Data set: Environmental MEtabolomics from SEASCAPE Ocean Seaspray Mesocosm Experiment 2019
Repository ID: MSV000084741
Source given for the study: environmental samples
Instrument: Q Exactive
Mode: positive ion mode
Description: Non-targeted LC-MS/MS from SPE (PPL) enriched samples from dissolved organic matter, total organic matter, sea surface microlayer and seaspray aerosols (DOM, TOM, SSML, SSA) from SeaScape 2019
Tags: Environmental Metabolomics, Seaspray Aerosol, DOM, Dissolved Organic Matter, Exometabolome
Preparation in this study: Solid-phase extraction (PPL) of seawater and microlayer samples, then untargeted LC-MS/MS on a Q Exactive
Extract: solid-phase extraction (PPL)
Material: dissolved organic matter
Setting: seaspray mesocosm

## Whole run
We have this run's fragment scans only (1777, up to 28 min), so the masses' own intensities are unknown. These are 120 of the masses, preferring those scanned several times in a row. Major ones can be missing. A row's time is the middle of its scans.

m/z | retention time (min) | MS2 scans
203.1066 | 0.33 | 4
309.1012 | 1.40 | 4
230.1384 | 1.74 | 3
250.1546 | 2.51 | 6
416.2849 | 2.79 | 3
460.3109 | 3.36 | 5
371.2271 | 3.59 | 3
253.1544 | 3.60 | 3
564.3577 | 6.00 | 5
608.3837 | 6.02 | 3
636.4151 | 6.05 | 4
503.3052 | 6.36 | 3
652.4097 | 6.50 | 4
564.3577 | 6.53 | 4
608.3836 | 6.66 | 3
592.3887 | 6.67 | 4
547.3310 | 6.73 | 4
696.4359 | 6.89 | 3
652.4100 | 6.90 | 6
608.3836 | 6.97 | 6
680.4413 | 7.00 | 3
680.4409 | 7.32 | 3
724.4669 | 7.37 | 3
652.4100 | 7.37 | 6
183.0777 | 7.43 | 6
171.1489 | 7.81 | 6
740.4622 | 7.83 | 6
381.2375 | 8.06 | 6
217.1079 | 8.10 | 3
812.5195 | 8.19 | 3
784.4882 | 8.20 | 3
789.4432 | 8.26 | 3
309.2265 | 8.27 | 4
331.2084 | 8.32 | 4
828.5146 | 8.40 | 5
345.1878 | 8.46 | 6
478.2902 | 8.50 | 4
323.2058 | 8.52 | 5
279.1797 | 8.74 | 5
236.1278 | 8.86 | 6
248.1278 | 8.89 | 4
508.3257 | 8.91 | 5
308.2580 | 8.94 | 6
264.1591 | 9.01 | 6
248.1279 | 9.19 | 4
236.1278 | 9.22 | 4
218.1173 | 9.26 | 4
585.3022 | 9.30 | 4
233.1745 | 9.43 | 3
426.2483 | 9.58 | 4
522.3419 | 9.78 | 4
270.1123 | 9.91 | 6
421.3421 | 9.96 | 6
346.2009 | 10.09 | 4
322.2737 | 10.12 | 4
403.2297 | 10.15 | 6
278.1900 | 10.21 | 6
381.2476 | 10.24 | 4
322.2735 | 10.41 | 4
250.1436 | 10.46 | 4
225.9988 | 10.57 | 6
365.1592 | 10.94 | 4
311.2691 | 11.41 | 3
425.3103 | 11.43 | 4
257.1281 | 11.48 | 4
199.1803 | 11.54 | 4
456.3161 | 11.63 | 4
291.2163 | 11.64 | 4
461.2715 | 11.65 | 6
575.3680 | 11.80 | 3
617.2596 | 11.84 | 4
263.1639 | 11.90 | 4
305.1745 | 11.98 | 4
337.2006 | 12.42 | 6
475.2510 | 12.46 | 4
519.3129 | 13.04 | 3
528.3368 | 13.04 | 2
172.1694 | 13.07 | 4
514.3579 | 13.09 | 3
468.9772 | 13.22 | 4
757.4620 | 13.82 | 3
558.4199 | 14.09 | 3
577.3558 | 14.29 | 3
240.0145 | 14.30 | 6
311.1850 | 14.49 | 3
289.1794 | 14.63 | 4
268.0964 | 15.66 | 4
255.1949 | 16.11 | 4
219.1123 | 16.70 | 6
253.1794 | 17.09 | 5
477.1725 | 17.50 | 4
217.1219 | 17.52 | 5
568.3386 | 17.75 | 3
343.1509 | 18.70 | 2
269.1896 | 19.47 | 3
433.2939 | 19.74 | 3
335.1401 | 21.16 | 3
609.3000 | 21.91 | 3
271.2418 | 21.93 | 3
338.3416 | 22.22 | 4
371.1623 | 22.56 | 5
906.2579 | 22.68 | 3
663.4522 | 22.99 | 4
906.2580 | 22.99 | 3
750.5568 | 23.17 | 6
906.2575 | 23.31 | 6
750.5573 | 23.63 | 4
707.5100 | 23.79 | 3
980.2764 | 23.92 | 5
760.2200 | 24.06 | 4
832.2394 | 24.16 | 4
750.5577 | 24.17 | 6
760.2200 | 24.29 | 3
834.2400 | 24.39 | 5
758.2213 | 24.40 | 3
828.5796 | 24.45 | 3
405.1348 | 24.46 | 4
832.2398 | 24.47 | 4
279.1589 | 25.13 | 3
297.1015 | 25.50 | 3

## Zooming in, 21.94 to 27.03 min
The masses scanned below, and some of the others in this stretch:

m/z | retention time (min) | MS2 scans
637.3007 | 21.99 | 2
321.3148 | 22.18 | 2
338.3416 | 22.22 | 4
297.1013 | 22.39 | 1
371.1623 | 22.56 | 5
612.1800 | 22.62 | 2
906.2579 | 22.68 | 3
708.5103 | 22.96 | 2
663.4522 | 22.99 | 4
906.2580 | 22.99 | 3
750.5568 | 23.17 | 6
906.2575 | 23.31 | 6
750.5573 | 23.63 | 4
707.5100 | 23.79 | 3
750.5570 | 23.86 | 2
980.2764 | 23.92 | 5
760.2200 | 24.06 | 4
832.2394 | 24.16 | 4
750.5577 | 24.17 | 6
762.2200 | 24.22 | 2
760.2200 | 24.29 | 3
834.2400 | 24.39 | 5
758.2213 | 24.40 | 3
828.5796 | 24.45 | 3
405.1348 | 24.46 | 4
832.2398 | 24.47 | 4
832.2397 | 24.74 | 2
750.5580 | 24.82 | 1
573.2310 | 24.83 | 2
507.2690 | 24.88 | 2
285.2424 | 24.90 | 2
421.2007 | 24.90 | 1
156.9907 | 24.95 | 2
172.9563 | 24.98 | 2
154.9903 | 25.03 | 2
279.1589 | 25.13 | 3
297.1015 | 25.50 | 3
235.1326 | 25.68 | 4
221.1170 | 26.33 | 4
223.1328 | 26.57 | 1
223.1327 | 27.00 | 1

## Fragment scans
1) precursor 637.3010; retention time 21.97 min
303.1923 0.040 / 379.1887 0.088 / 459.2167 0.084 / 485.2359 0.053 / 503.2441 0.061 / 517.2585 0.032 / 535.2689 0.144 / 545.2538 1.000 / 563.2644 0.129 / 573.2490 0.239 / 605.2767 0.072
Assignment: Likely formula C37H40N4O6 ([M+H]+, ion C37H41N4O6+). (p = 0.97). Likely class: Tetrapyrroles and derivatives.
Assigned peaks: m/z 573.2490 C35H33N4O4+ | m/z 563.2644 C34H35N4O4+ loss of C3H6O2 | m/z 545.2538 C34H33N4O3+ loss of C3H8O3 | m/z 535.2689 C33H35N4O3+ loss of C4H6O3 | m/z 379.1887 C24H27O4+
Possible structures for C37H40N4O6 [M+H]+ (probability): 8% C=Cc1c(C)c2cc3nc(c(CC(=O)OC)c4[nH]c(cc5nc(cc1[nH]2)C(C)=C5CC)c(C)c4C(=O)OC)C(CCC(=O)OC)=C3C (in silico) | 3% C=Cc1cc2cc3[nH]c(cc4nc(cc5nc(cc1[nH]2)C(C)=C5CCC(=O)OC)C(CCC(=O)OC)=C4C)c(C)c3CCC(=O)OC | 89% not listed

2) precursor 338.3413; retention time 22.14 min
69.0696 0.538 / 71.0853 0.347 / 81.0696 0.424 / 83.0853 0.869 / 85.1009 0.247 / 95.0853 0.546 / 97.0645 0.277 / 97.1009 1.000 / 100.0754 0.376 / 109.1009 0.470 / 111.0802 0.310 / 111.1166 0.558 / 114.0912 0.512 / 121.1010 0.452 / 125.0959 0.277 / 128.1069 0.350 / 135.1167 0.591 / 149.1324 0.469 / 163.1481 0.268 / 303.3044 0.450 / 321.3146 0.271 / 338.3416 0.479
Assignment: C22H43NO, seen as [M+H]+: FA 22:1 amide. The chain is known only by its carbons and double bonds. Class: fatty acid amide.
Assigned peaks: m/z 338.3416 C22H44NO+ (precursor) | m/z 321.3146 C22H41O+ loss of NH3 | m/z 303.3044 C22H39+ loss of H2O + NH3 | m/z 163.1481 C12H19+ | m/z 149.1324 C11H17+ | m/z 135.1167 C10H15+ | m/z 128.1069 C7H14NO+ | m/z 125.0959 C8H13O+ | m/z 121.1010 C9H13+ | m/z 114.0912 C6H12NO+ | m/z 111.1166 C8H15+ | m/z 111.0802 C7H11O+ | m/z 109.1009 C8H13+ | m/z 100.0754 C5H10NO+ | m/z 97.1009 C7H13+ | m/z 97.0645 C6H9O+ | m/z 95.0853 C7H11+ | m/z 85.1009 C6H13+ | m/z 83.0853 C6H11+ | m/z 81.0696 C6H9+ | m/z 71.0853 C5H11+ | m/z 69.0696 C5H9+

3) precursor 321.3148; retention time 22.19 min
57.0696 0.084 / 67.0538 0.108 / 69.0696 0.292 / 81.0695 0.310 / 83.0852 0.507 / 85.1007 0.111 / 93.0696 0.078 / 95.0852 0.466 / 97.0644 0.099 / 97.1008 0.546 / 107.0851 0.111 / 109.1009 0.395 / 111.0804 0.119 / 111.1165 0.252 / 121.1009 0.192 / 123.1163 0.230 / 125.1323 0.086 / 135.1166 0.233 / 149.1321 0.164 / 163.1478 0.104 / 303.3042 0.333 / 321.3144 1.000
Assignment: Appears at about the same time as scan 2, and together they fit one molecule, C22H43NO, as [M+H]+ there and [M+H-NH3]+ here. The ion is then C22H41O+.
Assigned peaks: m/z 321.3144 C22H41O+ (precursor) | m/z 303.3042 C22H39+ loss of H2O | m/z 163.1478 C12H19+ loss of C10H22O | m/z 149.1321 C11H17+ loss of C11H24O | m/z 135.1166 C10H15+ loss of C12H26O | m/z 125.1323 C9H17+ loss of C13H24O | m/z 123.1163 C9H15+ loss of C13H26O | m/z 121.1009 C9H13+ | m/z 111.1165 C8H15+ | m/z 111.0804 C7H11O+ | m/z 109.1009 C8H13+ | m/z 107.0851 C8H11+ | m/z 97.1008 C7H13+ | m/z 97.0644 C6H9O+ | m/z 95.0852 C7H11+ | m/z 93.0696 C7H9+ | m/z 85.1007 C6H13+ | m/z 83.0852 C6H11+ | m/z 81.0695 C6H9+ | m/z 69.0696 C5H9+ | m/z 67.0538 C5H7+ | m/z 57.0696 C4H9+

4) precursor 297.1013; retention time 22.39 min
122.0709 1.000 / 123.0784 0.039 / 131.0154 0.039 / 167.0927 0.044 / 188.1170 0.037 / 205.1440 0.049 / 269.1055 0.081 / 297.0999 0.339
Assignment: Tentative composition C12H17N4O3S+. (p = 0.78).
Assigned peaks: m/z 297.0999 C12H17N4O3S+ (precursor) | m/z 269.1055 C11H17N4O2S+ loss of CO | m/z 205.1440 C11H17N4+ loss of CO3S | m/z 167.0927 C7H11N4O+ loss of C5H6O2S | m/z 122.0709 C6H8N3+ loss of C6H9NO3S

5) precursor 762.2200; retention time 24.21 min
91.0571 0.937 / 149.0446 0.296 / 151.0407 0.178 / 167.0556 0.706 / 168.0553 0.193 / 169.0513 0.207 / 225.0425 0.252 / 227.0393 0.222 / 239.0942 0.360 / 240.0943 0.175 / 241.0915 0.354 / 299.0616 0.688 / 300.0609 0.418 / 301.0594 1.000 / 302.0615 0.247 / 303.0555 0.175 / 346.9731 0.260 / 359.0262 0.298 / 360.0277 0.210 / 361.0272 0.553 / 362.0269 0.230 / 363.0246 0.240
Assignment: Fragments with one fitting formula: 168.0553 C10H6N3+, 167.0556 C6H7N4O2+, 149.0446 C5H9O5+.

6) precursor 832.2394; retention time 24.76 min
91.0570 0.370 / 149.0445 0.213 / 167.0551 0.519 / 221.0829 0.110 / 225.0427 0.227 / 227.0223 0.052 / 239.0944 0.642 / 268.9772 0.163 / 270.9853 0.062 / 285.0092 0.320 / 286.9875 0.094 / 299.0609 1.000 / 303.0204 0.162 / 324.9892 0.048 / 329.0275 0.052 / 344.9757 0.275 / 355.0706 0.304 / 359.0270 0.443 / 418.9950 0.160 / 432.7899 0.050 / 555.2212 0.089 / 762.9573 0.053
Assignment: Likely siloxane background ion. (p = 0.95)

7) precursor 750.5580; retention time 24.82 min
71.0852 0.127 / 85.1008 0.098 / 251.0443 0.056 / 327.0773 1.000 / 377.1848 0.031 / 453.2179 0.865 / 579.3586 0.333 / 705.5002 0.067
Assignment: Fragments with one fitting formula: 85.1008 C6H13+, 71.0852 C5H11+.

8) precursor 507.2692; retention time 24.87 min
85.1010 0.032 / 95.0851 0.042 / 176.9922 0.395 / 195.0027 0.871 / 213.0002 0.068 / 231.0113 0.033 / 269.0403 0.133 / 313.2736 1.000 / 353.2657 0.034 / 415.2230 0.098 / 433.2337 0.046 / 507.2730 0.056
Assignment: Lipid LPG 16:0 (C22H45O9P, [M+Na]+); chains and positions are not fixed. (p = 0.92).
Assigned peaks: m/z 507.2730 C22H45NaO9P+ (precursor) | m/z 433.2337 C21H38O7P+ | m/z 415.2230 C21H36O6P+ | m/z 313.2736 C19H37O3+ loss of C3H8NaO6P | m/z 195.0027 C3H9NaO6P+ | m/z 176.9922 C3H7NaO5P+ | m/z 95.0851 C7H11+

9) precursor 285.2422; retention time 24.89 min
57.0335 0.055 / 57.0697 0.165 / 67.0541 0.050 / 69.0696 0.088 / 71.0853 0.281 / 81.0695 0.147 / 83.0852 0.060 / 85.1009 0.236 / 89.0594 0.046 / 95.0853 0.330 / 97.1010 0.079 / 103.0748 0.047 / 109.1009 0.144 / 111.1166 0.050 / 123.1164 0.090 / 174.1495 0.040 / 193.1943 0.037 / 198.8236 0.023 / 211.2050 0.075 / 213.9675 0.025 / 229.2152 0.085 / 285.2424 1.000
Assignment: The ion is C17H33O3+. (p = 1.00). Likely class: Glycerolipids.
Assigned peaks: m/z 285.2424 C17H33O3+ (precursor) | m/z 229.2152 C14H29O2+ loss of C3H4O | m/z 211.2050 C14H27O+ loss of C3H6O2 | m/z 193.1943 C14H25+ loss of C3H8O3 | m/z 123.1164 C9H15+ loss of C8H18O3 | m/z 111.1166 C8H15+ loss of C9H18O3 | m/z 109.1009 C8H13+ loss of C9H20O3 | m/z 103.0748 C5H11O2+ loss of C12H22O | m/z 97.1010 C7H13+ loss of C10H20O3 | m/z 95.0853 C7H11+ loss of C10H22O3 | m/z 85.1009 C6H13+ | m/z 83.0852 C6H11+ | m/z 81.0695 C6H9+ | m/z 71.0853 C5H11+ | m/z 69.0696 C5H9+ | m/z 67.0541 C5H7+ | m/z 57.0697 C4H9+ | m/z 57.0335 C3H5O+

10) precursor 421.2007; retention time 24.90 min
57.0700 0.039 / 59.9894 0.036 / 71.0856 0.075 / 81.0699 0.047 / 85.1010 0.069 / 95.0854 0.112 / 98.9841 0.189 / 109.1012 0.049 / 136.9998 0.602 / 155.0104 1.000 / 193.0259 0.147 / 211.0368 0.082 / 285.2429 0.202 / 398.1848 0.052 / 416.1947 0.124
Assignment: Fragments with one fitting formula: 95.0854 C7H11+, 85.1010 C6H13+, 71.0856 C5H11+.

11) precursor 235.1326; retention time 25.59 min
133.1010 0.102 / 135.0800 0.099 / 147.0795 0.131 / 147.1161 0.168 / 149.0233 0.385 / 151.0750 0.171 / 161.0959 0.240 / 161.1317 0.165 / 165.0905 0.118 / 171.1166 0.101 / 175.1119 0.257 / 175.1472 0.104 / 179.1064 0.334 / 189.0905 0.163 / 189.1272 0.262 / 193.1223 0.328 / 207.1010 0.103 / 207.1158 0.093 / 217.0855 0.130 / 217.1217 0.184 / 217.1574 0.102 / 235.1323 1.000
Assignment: The ion is C14H19O3+. (p = 1.00).
Assigned peaks: m/z 235.1323 C14H19O3+ (precursor) | m/z 217.1217 C14H17O2+ loss of H2O | m/z 207.1010 C12H15O3+ loss of C2H4 | m/z 193.1223 C12H17O2+ loss of C2H2O | m/z 189.1272 C13H17O+ loss of CH2O2 | m/z 189.0905 C12H13O2+ loss of C2H6O | m/z 179.1064 C11H15O2+ loss of C3H4O | m/z 175.1119 C12H15O+ loss of C2H4O2 | m/z 171.1166 C13H15+ loss of CH2O2 + H2O | m/z 165.0905 C10H13O2+ loss of C4H6O | m/z 161.1317 C12H17+ loss of C2H2O3 | m/z 161.0959 C11H13O+ loss of C3H6O2 | m/z 151.0750 C9H11O2+ loss of C5H8O | m/z 149.0233 C8H5O3+ loss of C6H14 | m/z 147.1161 C11H15+ loss of C3H4O3 | m/z 147.0795 C10H11O+ loss of C4H8O2 | m/z 135.0800 C9H11O+ loss of C5H8O2 | m/z 133.1010 C10H13+ loss of C4H6O3

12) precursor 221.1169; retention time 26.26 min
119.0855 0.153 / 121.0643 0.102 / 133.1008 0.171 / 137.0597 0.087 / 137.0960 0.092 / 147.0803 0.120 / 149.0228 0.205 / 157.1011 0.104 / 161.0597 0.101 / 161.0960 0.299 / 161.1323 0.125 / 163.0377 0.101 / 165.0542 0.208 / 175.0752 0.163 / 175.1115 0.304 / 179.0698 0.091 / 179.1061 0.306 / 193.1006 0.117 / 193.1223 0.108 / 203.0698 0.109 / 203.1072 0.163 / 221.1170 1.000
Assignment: The ion is C13H17O3+. (p = 1.00).
Assigned peaks: m/z 221.1170 C13H17O3+ (precursor) | m/z 193.1223 C12H17O2+ loss of CO | m/z 179.1061 C11H15O2+ loss of C2H2O | m/z 179.0698 C10H11O3+ loss of C3H6 | m/z 175.1115 C12H15O+ loss of CH2O2 | m/z 175.0752 C11H11O2+ loss of C2H6O | m/z 165.0542 C9H9O3+ loss of C4H8 | m/z 163.0377 C9H7O3+ loss of C4H10 | m/z 161.0960 C11H13O+ loss of C2H4O2 | m/z 161.0597 C10H9O2+ loss of C3H8O | m/z 157.1011 C12H13+ loss of CH2O2 + H2O | m/z 149.0228 C8H5O3+ loss of C5H12 | m/z 147.0803 C10H11O+ loss of C3H6O2 | m/z 137.0960 C9H13O+ loss of C4H4O2 | m/z 137.0597 C8H9O2+ loss of C5H8O | m/z 133.1008 C10H13+ loss of C3H4O3 | m/z 121.0643 C8H9O+ loss of C5H8O2 | m/z 119.0855 C9H11+ loss of C4H6O3

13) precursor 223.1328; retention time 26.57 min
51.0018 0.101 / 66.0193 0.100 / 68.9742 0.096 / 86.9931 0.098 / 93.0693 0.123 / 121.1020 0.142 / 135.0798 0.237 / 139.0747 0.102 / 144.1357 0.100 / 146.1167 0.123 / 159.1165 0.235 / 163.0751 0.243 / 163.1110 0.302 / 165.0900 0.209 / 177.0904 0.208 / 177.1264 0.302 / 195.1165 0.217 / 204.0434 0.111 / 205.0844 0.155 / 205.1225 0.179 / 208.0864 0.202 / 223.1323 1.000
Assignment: The ion is C13H19O3+. (p = 0.98).
Assigned peaks: m/z 223.1323 C13H19O3+ (precursor) | m/z 205.1225 C13H17O2+ loss of H2O | m/z 177.1264 C12H17O+ loss of CH2O2 | m/z 177.0904 C11H13O2+ loss of C2H6O | m/z 165.0900 C10H13O2+ loss of C3H6O | m/z 163.1110 C11H15O+ loss of C2H4O2 | m/z 163.0751 C10H11O2+ loss of C3H8O | m/z 159.1165 C12H15+ loss of CH2O2 + H2O | m/z 139.0747 C8H11O2+ loss of C5H8O | m/z 135.0798 C9H11O+ loss of C4H8O2 | m/z 93.0693 C7H9+ loss of C6H10O3

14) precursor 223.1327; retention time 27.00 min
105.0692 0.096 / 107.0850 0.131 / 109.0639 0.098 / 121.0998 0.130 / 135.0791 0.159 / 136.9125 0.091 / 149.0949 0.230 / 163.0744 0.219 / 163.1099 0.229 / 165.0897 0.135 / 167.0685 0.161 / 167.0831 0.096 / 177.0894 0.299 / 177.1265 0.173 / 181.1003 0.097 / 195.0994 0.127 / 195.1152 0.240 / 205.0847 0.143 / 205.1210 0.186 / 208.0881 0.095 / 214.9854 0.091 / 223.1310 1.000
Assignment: The ion is C13H19O3+.

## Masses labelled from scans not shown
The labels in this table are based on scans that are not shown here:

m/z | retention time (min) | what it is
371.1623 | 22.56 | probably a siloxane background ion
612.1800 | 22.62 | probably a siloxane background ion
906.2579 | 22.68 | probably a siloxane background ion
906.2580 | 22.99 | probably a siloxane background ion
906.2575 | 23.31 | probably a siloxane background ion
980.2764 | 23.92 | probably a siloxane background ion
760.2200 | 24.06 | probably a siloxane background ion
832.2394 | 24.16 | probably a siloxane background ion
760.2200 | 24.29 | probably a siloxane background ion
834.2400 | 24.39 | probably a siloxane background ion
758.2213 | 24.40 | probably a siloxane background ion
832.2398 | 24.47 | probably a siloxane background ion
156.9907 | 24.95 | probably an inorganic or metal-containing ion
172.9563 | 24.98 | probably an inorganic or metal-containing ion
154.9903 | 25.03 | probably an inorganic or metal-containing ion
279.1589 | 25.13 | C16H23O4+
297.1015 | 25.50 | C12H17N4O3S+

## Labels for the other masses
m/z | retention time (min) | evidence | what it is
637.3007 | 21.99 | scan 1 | probably C37H40N4O6 [M+H]+
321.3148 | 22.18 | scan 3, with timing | probably [M+H-NH3]+ of the molecule that gives 338.3416 (putatively FA 22:1 amide), usually a lab contaminant
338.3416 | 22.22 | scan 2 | putatively FA 22:1 amide, C22H43NO [M+H]+, usually a lab contaminant
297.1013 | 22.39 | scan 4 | tentatively C12H17N4O3S+
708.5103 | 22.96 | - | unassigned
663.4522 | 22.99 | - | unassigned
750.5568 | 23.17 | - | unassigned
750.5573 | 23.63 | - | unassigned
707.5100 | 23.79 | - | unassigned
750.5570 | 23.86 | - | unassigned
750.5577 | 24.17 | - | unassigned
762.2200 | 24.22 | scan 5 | unassigned
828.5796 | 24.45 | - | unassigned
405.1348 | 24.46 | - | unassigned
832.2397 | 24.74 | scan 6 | probably a siloxane background ion
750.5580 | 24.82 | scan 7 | unassigned
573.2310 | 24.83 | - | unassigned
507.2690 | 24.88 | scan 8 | LPG 16:0, C22H45O9P [M+Na]+
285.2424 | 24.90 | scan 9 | C17H33O3+
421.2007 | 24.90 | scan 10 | unassigned
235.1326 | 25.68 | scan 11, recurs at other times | C14H19O3+ (perhaps background, or a peak's tail)
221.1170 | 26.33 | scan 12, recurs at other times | C13H17O3+ (perhaps background, or a peak's tail)
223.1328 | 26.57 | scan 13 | C13H19O3+
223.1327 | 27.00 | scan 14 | probably C13H19O3+

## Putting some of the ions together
- At 22.22 min, 2 masses probably come from one molecule, putatively FA 22:1 amide (C22H43NO), usually a lab contaminant: 338.3416 [M+H]+ and 321.3148 [M+H-NH3]+.